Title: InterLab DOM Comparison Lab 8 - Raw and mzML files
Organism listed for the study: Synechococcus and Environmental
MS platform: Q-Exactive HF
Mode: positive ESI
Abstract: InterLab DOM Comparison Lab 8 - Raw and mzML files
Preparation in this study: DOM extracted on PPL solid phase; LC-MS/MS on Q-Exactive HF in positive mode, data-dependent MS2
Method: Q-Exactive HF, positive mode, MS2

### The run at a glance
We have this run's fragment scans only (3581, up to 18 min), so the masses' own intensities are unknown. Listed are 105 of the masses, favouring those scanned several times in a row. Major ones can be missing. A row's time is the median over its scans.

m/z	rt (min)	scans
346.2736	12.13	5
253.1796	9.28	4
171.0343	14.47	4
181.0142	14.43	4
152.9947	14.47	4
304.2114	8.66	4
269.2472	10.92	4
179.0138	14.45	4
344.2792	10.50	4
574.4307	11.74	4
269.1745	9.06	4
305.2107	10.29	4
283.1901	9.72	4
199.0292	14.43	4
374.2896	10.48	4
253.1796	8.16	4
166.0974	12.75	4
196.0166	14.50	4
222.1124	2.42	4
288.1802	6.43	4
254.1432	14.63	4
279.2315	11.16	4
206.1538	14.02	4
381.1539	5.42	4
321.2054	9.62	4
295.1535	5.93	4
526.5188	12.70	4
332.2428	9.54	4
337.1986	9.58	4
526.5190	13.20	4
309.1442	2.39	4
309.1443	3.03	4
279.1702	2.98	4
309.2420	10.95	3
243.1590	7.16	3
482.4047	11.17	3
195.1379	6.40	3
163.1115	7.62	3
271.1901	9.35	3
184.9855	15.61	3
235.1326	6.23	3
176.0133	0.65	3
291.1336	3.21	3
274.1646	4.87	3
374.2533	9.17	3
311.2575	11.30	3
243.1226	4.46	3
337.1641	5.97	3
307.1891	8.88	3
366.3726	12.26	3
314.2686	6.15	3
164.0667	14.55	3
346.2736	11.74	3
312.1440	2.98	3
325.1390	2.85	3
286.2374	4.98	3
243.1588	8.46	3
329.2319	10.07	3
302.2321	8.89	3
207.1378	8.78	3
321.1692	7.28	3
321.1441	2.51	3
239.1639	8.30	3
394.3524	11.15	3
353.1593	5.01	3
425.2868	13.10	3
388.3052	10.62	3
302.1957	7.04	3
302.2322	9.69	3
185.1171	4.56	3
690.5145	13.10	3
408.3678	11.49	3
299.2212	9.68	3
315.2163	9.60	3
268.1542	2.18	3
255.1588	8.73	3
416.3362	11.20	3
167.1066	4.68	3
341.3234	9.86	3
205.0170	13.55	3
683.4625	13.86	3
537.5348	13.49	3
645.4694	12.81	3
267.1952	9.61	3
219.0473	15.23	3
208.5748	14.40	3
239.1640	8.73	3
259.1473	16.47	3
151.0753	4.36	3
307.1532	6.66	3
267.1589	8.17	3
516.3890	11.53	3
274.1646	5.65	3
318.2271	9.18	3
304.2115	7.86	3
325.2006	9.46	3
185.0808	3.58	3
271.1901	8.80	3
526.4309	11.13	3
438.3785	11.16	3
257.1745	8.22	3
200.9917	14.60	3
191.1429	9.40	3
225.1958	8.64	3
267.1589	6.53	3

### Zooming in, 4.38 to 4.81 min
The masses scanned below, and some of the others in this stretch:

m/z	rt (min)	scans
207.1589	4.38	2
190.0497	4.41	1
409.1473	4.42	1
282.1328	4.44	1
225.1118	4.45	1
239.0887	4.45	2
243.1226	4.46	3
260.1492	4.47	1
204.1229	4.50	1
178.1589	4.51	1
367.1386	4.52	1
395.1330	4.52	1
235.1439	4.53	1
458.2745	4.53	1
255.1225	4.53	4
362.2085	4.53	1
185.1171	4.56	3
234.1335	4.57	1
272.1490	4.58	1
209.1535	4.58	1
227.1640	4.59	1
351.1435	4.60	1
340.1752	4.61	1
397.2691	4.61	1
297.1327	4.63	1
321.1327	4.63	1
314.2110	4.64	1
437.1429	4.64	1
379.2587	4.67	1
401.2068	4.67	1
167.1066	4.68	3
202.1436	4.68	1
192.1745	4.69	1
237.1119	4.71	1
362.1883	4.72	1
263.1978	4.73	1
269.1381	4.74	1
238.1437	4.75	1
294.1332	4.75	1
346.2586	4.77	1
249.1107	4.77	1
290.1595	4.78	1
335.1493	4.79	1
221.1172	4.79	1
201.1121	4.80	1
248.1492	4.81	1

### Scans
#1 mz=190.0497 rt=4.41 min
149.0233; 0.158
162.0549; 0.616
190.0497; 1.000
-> Likely formula C10H7NO3 ([M+H]+, ion C10H8NO3+). Estimated probability 0.91.
Assigned peaks: 149.0233 C8H5O3+; 162.0549 C9H8NO2+; 190.0497 precursor
Chance of each structure for C10H7NO3 [M+H]+: Kynurenic acid, O=C(O)c1cc(=O)c2ccccc2[nH]1, p=0.43; (8-hydroxyquinolin-2-yl) formate, O=COc1ccc2cccc(O)c2n1, p=0.07; 8-hydroxy-2-quinolinecarboxylic acid, O=C(O)c1ccc2cccc(O)c2n1, p=0.03; none of these, p=0.47

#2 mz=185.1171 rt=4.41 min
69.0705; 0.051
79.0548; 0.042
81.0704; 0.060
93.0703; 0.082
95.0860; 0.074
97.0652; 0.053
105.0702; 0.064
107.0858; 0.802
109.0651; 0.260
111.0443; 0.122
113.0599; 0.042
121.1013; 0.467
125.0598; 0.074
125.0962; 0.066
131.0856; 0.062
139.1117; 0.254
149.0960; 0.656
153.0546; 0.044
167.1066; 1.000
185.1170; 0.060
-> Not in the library, but it fragments like Loliolide (CC1(C)CC(O)CC2(C)OC(=O)C=C12) offset by -12.0000 = -C. So [M+H]+ of C10H16O3. The formula is firmer than the structure.
Assigned peaks: 69.0705 C5H9+; 79.0548 C6H7+; 81.0704 C6H9+; 93.0703 C7H9+; 95.0860 C7H11+; 97.0652 C6H9O+; 105.0702 C8H9+; 107.0858 C8H11+; 109.0651 C7H9O+; 111.0443 C6H7O2+; 113.0599 C6H9O2+; 121.1013 C9H13+; 125.0598 C7H9O2+; 125.0962 C8H13O+; 131.0856 C10H11+; 139.1117 C9H15O+; 149.0960 C10H13O+; 167.1066 C10H15O2+; 185.1170 precursor

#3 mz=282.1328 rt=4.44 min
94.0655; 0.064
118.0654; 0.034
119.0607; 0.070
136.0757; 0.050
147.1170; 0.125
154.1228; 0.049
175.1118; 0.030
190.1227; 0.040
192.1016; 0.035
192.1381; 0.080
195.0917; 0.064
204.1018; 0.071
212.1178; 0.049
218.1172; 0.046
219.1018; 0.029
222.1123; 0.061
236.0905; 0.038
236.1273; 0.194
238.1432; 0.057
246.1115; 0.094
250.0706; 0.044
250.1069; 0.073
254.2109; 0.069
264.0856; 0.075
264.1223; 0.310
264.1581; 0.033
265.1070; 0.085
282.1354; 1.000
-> Tentative composition C14H20NO5+.

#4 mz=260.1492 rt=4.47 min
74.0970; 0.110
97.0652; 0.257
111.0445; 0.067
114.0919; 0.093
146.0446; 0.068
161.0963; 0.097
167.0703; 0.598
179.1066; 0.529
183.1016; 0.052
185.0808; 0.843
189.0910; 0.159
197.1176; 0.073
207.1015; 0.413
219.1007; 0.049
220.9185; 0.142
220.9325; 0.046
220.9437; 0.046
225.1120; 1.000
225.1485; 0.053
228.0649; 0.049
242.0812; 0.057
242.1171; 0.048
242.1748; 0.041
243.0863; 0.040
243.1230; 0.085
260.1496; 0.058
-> Likely formula C12H18O5 ([M+NH4]+, ion C12H22NO5+). This scan alone may not settle the call. Estimated probability 0.87.
Assigned peaks: 97.0652 C6H9O+; 111.0445 C6H7O2+; 161.0963 C11H13O+; 167.0703 C9H11O3+; 179.1066 C11H15O2+; 183.1016 C10H15O3+; 185.0808 C9H13O4+; 189.0910 C12H13O2+; 197.1176 C11H17O3+; 207.1015 C12H15O3+; 225.1120 C12H17O4+; 243.1230 C12H19O5+; 260.1496 precursor
Chance of each structure for C12H18O5 [M+NH4]+: [(5R,10S)-10-methyl-2,7-dioxooxecan-5-yl] acetate, CC(=O)OC1CCC(=O)OC(C)CCC(=O)C1, p=0.11; none of these, p=0.89

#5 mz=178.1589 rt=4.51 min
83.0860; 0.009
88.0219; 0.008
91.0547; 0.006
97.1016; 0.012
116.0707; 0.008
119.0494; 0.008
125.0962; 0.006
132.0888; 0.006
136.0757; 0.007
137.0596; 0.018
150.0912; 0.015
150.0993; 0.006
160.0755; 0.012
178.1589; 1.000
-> Tentative composition C12H20N+.

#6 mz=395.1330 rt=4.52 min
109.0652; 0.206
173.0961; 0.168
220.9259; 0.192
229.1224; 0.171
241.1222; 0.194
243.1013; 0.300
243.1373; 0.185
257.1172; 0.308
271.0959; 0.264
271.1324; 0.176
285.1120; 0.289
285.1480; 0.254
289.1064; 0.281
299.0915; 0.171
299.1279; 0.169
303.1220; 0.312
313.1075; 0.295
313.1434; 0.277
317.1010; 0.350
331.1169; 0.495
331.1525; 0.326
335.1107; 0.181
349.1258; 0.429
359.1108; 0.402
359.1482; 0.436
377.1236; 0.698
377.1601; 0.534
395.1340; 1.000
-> Likely formula C19H22O9 ([M+H]+, ion C19H23O9+). Estimated probability 0.92.
Assigned peaks: 109.0652 C7H9O+; 173.0961 C12H13O+; 229.1224 C15H17O2+; 241.1222 C16H17O2+; 243.1013 C15H15O3+; 257.1172 C16H17O3+; 271.1324 C17H19O3+; 285.1120 C17H17O4+; 299.0915 C17H15O5+; 299.1279 C18H19O4+; 313.1075 C18H17O5+; 377.1236 C19H21O8+; 395.1340 precursor

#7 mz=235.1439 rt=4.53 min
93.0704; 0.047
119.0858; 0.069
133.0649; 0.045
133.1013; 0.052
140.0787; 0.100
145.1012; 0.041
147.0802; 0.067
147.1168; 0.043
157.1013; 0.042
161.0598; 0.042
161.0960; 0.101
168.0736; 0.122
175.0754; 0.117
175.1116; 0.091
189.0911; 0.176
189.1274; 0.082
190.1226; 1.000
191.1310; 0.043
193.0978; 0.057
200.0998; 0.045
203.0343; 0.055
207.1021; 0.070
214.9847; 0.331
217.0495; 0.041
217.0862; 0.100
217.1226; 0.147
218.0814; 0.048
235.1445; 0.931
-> Likely formula C13H18N2O2 ([M+H]+, ion C13H19N2O2+). Estimated probability 0.81.
Assigned peaks: 93.0704 C7H9+; 119.0858 C9H11+; 133.0649 C9H9O+; 133.1013 C10H13+; 145.1012 C11H13+; 147.0802 C10H11O+; 147.1168 C11H15+; 157.1013 C12H13+; 161.0598 C10H9O2+; 161.0960 C11H13O+; 175.0754 C11H11O2+; 175.1116 C12H15O+; 189.0911 C12H13O2+; 190.1226 C12H16NO+; 193.0978 C10H13N2O2+; 235.1445 precursor

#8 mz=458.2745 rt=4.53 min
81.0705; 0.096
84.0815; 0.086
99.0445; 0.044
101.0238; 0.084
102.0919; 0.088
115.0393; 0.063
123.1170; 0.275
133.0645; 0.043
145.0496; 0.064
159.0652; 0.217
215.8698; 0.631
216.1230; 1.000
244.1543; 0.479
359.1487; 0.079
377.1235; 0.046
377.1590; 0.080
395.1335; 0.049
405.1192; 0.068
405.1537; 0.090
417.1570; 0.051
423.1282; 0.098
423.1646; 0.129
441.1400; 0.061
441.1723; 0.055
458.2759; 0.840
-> Tentatively CCCOC(=O)CCC(=O)OC1CC(C)(C)N(CCOC(=O)CCC(=O)OC)C(C)(C)C1 (C23H39NO8, [M+H]+). Estimated probability 0.58.
Assigned peaks: 81.0705 C6H9+; 84.0815 C5H10N+; 99.0445 C5H7O2+; 101.0238 C4H5O3+; 102.0919 C5H12NO+; 115.0393 C5H7O3+; 123.1170 C9H15+; 133.0645 C9H9O+; 145.0496 C6H9O4+; 159.0652 C7H11O4+; 216.1230 C10H18NO4+; 244.1543 C12H22NO4+; 458.2759 precursor
Chance of each structure for C23H39NO8 [M+H]+: CCCOC(=O)CCC(=O)OC1CC(C)(C)N(CCOC(=O)CCC(=O)OC)C(C)(C)C1, p=0.58; none of these, p=0.42

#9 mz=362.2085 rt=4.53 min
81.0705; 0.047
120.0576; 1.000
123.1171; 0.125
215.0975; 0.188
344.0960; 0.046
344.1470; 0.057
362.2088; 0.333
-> Low-mass fragments fit 123.1171 C9H15+. Ranked ion formulas (unconfirmed): C17H33NO5P+, score 0.43.

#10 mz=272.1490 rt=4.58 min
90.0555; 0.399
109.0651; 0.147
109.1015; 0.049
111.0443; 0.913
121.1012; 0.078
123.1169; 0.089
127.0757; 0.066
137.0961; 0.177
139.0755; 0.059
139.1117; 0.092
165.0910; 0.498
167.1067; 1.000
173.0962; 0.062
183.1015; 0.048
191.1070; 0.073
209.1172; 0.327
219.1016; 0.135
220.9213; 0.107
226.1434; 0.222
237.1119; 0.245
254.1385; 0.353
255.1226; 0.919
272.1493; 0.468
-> Ion formula C13H22NO5+; adduct and structure open. Estimated probability 0.98.
Assigned peaks: 90.0555 C3H8NO2+; 109.0651 C7H9O+; 109.1015 C8H13+; 111.0443 C6H7O2+; 121.1012 C9H13+; 123.1169 C9H15+; 127.0757 C7H11O2+; 137.0961 C9H13O+; 139.0755 C8H11O2+; 139.1117 C9H15O+; 165.0910 C10H13O2+; 167.1067 C10H15O2+; 173.0962 C12H13O+; 183.1015 C10H15O3+; 191.1070 C12H15O2+; 209.1172 C12H17O3+; 219.1016 C13H15O3+; 226.1434 C12H20NO3+; 237.1119 C13H17O4+; 254.1385 C13H20NO4+; 255.1226 C13H19O5+; 272.1493 precursor

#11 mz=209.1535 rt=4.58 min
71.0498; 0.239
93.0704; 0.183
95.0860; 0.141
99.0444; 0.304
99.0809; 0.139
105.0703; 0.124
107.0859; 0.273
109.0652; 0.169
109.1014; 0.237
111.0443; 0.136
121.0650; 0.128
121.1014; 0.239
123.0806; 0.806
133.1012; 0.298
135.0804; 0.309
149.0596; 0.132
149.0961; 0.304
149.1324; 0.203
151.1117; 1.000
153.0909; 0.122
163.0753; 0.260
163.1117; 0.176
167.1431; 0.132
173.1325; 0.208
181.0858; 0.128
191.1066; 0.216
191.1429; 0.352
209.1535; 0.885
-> Ion formula C13H21O2+; adduct and structure open. Estimated probability 1.00.
Assigned peaks: 71.0498 C4H7O+; 93.0704 C7H9+; 95.0860 C7H11+; 99.0444 C5H7O2+; 99.0809 C6H11O+; 105.0703 C8H9+; 107.0859 C8H11+; 109.0652 C7H9O+; 109.1014 C8H13+; 111.0443 C6H7O2+; 121.0650 C8H9O+; 121.1014 C9H13+; 123.0806 C8H11O+; 133.1012 C10H13+; 135.0804 C9H11O+; 149.0961 C10H13O+; 149.1324 C11H17+; 151.1117 C10H15O+; 153.0909 C9H13O2+; 163.1117 C11H15O+; 167.1431 C11H19O+; 173.1325 C13H17+; 191.1429 C13H19O+; 209.1535 precursor

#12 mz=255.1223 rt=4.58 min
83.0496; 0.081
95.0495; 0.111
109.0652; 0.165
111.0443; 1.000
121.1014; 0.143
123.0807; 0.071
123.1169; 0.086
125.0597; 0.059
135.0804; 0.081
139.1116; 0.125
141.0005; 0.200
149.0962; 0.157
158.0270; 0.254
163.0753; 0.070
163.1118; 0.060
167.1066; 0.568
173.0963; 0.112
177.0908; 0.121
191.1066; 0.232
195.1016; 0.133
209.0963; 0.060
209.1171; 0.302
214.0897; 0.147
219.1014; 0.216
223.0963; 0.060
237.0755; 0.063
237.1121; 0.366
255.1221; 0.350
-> Ion formula C13H19O5+; adduct and structure open. Estimated probability 0.99.
Assigned peaks: 83.0496 C5H7O+; 95.0495 C6H7O+; 109.0652 C7H9O+; 111.0443 C6H7O2+; 121.1014 C9H13+; 123.0807 C8H11O+; 123.1169 C9H15+; 125.0597 C7H9O2+; 135.0804 C9H11O+; 139.1116 C9H15O+; 149.0962 C10H13O+; 163.0753 C10H11O2+; 163.1118 C11H15O+; 167.1066 C10H15O2+; 173.0963 C12H13O+; 177.0908 C11H13O2+; 191.1066 C12H15O2+; 195.1016 C11H15O3+; 209.1171 C12H17O3+; 219.1014 C13H15O3+; 223.0963 C12H15O4+; 237.1121 C13H17O4+; 255.1221 precursor

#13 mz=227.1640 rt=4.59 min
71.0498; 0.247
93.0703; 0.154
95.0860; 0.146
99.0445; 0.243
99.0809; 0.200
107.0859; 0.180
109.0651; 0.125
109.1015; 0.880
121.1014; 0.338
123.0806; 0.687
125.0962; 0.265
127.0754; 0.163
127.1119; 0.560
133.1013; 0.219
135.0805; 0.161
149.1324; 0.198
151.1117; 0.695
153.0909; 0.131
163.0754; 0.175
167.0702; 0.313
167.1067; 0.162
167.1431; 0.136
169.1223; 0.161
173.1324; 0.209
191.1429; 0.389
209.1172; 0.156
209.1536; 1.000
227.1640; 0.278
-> Likely formula C13H22O3 ([M+H]+, ion C13H23O3+). Estimated probability 0.88.
Assigned peaks: 71.0498 C4H7O+; 93.0703 C7H9+; 95.0860 C7H11+; 99.0445 C5H7O2+; 99.0809 C6H11O+; 107.0859 C8H11+; 109.0651 C7H9O+; 109.1015 C8H13+; 121.1014 C9H13+; 123.0806 C8H11O+; 125.0962 C8H13O+; 127.0754 C7H11O2+; 127.1119 C8H15O+; 133.1013 C10H13+; 149.1324 C11H17+; 151.1117 C10H15O+; 153.0909 C9H13O2+; 167.1067 C10H15O2+; 167.1431 C11H19O+; 169.1223 C10H17O2+; 173.1324 C13H17+; 191.1429 C13H19O+; 209.1536 C13H21O2+; 227.1640 precursor
Chance of each structure for C13H22O3 [M+H]+: 6,6-dimethyl-2,5,10-undecanetrione, CC(=O)CCCC(C)(C)C(=O)CCC(C)=O, p=0.19; none of these, p=0.81

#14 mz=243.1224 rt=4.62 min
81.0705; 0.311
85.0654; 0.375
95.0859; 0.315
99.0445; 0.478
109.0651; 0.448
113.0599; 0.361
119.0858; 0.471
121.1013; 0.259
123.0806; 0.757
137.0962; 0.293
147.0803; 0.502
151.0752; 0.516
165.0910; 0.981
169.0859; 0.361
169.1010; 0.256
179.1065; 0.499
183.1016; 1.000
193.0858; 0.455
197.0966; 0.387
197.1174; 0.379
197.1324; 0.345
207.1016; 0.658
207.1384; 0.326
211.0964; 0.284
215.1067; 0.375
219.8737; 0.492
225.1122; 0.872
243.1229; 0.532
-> Elutes with scan 4, and the two masses fit one molecule, C12H18O5, as [M+NH4]+ there and [M+H]+ here. So this ion is probably C12H19O5+.
Assigned peaks: 81.0705 C6H9+; 85.0654 C5H9O+; 95.0859 C7H11+; 99.0445 C5H7O2+; 109.0651 C7H9O+; 113.0599 C6H9O2+; 119.0858 C9H11+; 121.1013 C9H13+; 123.0806 C8H11O+; 137.0962 C9H13O+; 147.0803 C10H11O+; 151.0752 C9H11O2+; 165.0910 C10H13O2+; 169.0859 C9H13O3+; 179.1065 C11H15O2+; 183.1016 C10H15O3+; 193.0858 C11H13O3+; 197.1174 C11H17O3+; 207.1016 C12H15O3+; 211.0964 C11H15O4+; 225.1122 C12H17O4+; 243.1229 precursor

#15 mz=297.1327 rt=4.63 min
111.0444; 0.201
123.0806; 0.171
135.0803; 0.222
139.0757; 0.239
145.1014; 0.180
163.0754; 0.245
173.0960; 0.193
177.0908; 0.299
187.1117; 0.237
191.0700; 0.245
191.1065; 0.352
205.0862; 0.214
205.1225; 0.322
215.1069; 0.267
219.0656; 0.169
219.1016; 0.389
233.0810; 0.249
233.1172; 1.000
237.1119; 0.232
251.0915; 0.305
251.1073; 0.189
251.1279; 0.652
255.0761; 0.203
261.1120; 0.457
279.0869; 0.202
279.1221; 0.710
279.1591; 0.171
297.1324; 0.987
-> Likely formula C15H20O6 ([M+H]+, ion C15H21O6+). Estimated probability 0.95.
Assigned peaks: 111.0444 C6H7O2+; 123.0806 C8H11O+; 135.0803 C9H11O+; 139.0757 C8H11O2+; 145.1014 C11H13+; 163.0754 C10H11O2+; 173.0960 C12H13O+; 177.0908 C11H13O2+; 187.1117 C13H15O+; 191.0700 C11H11O3+; 191.1065 C12H15O2+; 205.0862 C12H13O3+; 205.1225 C13H17O2+; 215.1069 C14H15O2+; 219.0656 C12H11O4+; 219.1016 C13H15O3+; 233.0810 C13H13O4+; 233.1172 C14H17O3+; 237.1119 C13H17O4+; 251.0915 C13H15O5+; 251.1279 C14H19O4+; 261.1120 C15H17O4+; 297.1324 precursor

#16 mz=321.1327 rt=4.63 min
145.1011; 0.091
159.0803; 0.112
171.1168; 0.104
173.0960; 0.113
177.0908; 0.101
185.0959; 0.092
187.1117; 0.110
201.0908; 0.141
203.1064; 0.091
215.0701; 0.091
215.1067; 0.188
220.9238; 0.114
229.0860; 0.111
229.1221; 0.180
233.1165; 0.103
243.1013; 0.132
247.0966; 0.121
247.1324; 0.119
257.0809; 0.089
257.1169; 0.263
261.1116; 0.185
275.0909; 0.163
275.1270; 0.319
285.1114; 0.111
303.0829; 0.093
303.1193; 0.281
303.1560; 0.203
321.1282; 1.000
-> Precursor loses CH2O2 to 275.1270, C2H6O to 275.0909, C2H4O2 to 261.1116, CH2O2 + H2O to 257.1169. Low-mass fragments fit 173.0960 C12H13O+, 171.1168 C13H15+, 159.0803 C11H11O+, 145.1011 C11H13+.

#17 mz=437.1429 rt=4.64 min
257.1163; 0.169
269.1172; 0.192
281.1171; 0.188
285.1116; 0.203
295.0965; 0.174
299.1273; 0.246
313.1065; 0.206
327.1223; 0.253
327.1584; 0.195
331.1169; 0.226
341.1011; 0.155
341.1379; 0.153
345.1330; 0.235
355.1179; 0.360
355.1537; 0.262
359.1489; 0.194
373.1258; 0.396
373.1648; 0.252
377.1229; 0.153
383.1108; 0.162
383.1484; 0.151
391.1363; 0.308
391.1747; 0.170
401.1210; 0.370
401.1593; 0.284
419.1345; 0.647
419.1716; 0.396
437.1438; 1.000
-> Precursor loses H2O to 419.1345, C2H4O2 to 377.1229.

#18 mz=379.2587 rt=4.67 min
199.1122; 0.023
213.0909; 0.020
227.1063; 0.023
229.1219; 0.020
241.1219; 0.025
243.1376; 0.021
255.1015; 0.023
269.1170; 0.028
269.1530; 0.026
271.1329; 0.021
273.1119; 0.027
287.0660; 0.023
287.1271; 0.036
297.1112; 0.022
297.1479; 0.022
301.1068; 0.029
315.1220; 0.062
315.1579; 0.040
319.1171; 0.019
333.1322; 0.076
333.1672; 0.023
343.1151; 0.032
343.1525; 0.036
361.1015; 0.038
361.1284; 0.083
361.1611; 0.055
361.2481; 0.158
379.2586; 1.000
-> Tentative composition C21H35N2O4+.

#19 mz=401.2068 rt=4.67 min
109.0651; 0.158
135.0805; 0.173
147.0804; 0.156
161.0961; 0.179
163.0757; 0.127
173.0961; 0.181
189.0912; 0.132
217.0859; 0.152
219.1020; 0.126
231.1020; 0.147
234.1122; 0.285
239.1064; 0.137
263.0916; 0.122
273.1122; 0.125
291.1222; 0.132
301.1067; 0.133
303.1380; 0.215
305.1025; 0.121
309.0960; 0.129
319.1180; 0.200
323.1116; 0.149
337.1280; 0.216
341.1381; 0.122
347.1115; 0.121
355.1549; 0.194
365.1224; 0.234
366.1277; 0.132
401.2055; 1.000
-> Tentative composition C22H29N2O5+. Estimated probability 0.68.
Assigned peaks: 109.0651 C7H9O+; 135.0805 C9H11O+; 147.0804 C10H11O+; 161.0961 C11H13O+; 163.0757 C10H11O2+; 173.0961 C12H13O+; 189.0912 C12H13O2+; 217.0859 C13H13O3+; 219.1020 C13H15O3+; 231.1020 C14H15O3+; 234.1122 C13H16NO3+; 239.1064 C16H15O2+; 263.0916 C14H15O5+; 273.1122 C16H17O4+; 301.1067 C17H17O5+; 303.1380 C21H19O2+; 341.1381 C20H21O5+; 355.1549 C21H23O5+; 401.2055 precursor

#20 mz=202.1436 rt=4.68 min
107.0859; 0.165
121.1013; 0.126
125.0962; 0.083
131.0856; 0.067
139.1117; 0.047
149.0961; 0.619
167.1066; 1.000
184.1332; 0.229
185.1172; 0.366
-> Ion formula C10H20NO3+; adduct and structure open. Estimated probability 1.00.
Assigned peaks: 107.0859 C8H11+; 121.1013 C9H13+; 125.0962 C8H13O+; 131.0856 C10H11+; 139.1117 C9H15O+; 149.0961 C10H13O+; 167.1066 C10H15O2+; 184.1332 C10H18NO2+; 185.1172 C10H17O3+

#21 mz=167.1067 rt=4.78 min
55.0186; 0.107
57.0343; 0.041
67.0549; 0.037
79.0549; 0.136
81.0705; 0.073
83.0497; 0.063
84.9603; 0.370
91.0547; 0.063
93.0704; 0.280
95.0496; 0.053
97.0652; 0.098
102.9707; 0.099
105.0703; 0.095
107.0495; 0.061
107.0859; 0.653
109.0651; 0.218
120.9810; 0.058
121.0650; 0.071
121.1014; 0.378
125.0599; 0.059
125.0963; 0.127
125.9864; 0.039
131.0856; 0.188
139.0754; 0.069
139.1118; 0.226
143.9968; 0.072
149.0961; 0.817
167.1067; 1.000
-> Ion formula C10H15O2+; adduct and structure open. Estimated probability 1.00.
Assigned peaks: 55.0186 C3H3O+; 57.0343 C3H5O+; 67.0549 C5H7+; 79.0549 C6H7+; 81.0705 C6H9+; 83.0497 C5H7O+; 91.0547 C7H7+; 93.0704 C7H9+; 95.0496 C6H7O+; 97.0652 C6H9O+; 105.0703 C8H9+; 107.0495 C7H7O+; 107.0859 C8H11+; 109.0651 C7H9O+; 121.0650 C8H9O+; 121.1014 C9H13+; 125.0599 C7H9O2+; 125.0963 C8H13O+; 131.0856 C10H11+; 139.0754 C8H11O2+; 139.1118 C9H15O+; 149.0961 C10H13O+; 167.1067 precursor

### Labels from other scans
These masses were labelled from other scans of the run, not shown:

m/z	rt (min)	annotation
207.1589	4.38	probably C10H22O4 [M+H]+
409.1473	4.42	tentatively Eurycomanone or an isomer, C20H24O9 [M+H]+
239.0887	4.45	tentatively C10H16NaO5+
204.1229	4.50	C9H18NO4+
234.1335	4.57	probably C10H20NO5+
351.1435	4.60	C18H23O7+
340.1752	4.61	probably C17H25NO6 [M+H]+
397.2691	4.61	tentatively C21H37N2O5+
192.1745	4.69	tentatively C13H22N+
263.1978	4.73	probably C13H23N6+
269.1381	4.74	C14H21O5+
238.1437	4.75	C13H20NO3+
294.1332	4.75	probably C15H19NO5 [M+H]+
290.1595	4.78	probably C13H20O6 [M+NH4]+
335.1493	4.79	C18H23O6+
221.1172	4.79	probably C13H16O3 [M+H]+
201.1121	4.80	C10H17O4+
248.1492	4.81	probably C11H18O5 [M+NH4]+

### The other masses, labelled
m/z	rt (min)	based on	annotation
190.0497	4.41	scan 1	probably C10H7NO3 [M+H]+
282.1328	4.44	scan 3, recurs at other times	tentatively C14H20NO5+ (perhaps background, or a peak's tail)
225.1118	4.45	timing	probably [M+H-H2O]+ of the molecule that gives 243.1226 (C12H18O5)
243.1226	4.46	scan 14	probably C12H18O5 [M+H]+
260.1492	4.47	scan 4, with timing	probably [M+NH4]+ of the molecule that gives 243.1226 (C12H18O5)
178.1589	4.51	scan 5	tentatively C12H20N+
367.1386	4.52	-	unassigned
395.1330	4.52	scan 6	probably C19H22O9 [M+H]+
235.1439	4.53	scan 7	probably C13H18N2O2 [M+H]+
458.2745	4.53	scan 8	tentatively CCCOC(=O)CCC(=O)OC1CC(C)(C)N(CCOC(=O)CCC(=O)OC)C(C)(C)C1, C23H39NO8 [M+H]+, usually a lab contaminant
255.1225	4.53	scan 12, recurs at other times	C13H19O5+ (perhaps background, or a peak's tail)
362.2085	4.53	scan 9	unassigned
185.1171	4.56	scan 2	probably C10H16O3 [M+H]+
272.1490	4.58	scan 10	C13H22NO5+
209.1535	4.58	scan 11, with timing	probably [M+H-H2O]+ of the molecule that gives 227.1640 (C13H22O3)
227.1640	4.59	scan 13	probably C13H22O3 [M+H]+
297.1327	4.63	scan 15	probably C15H20O6 [M+H]+
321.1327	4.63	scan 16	unassigned
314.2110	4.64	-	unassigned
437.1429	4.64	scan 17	unassigned
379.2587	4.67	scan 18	tentatively C21H35N2O4+
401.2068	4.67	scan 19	tentatively C22H29N2O5+
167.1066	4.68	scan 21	C10H15O2+
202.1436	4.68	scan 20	C10H20NO3+
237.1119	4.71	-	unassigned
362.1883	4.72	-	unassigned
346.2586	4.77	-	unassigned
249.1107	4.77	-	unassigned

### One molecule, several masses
- At 4.46 min, 3 masses probably come from one molecule, C12H18O5: 243.1226 [M+H]+, 260.1492 [M+NH4]+ and 225.1118 [M+H-H2O]+.
- At 4.59 min, 2 masses probably come from one molecule, C13H22O3: 227.1640 [M+H]+ and 209.1535 [M+H-H2O]+.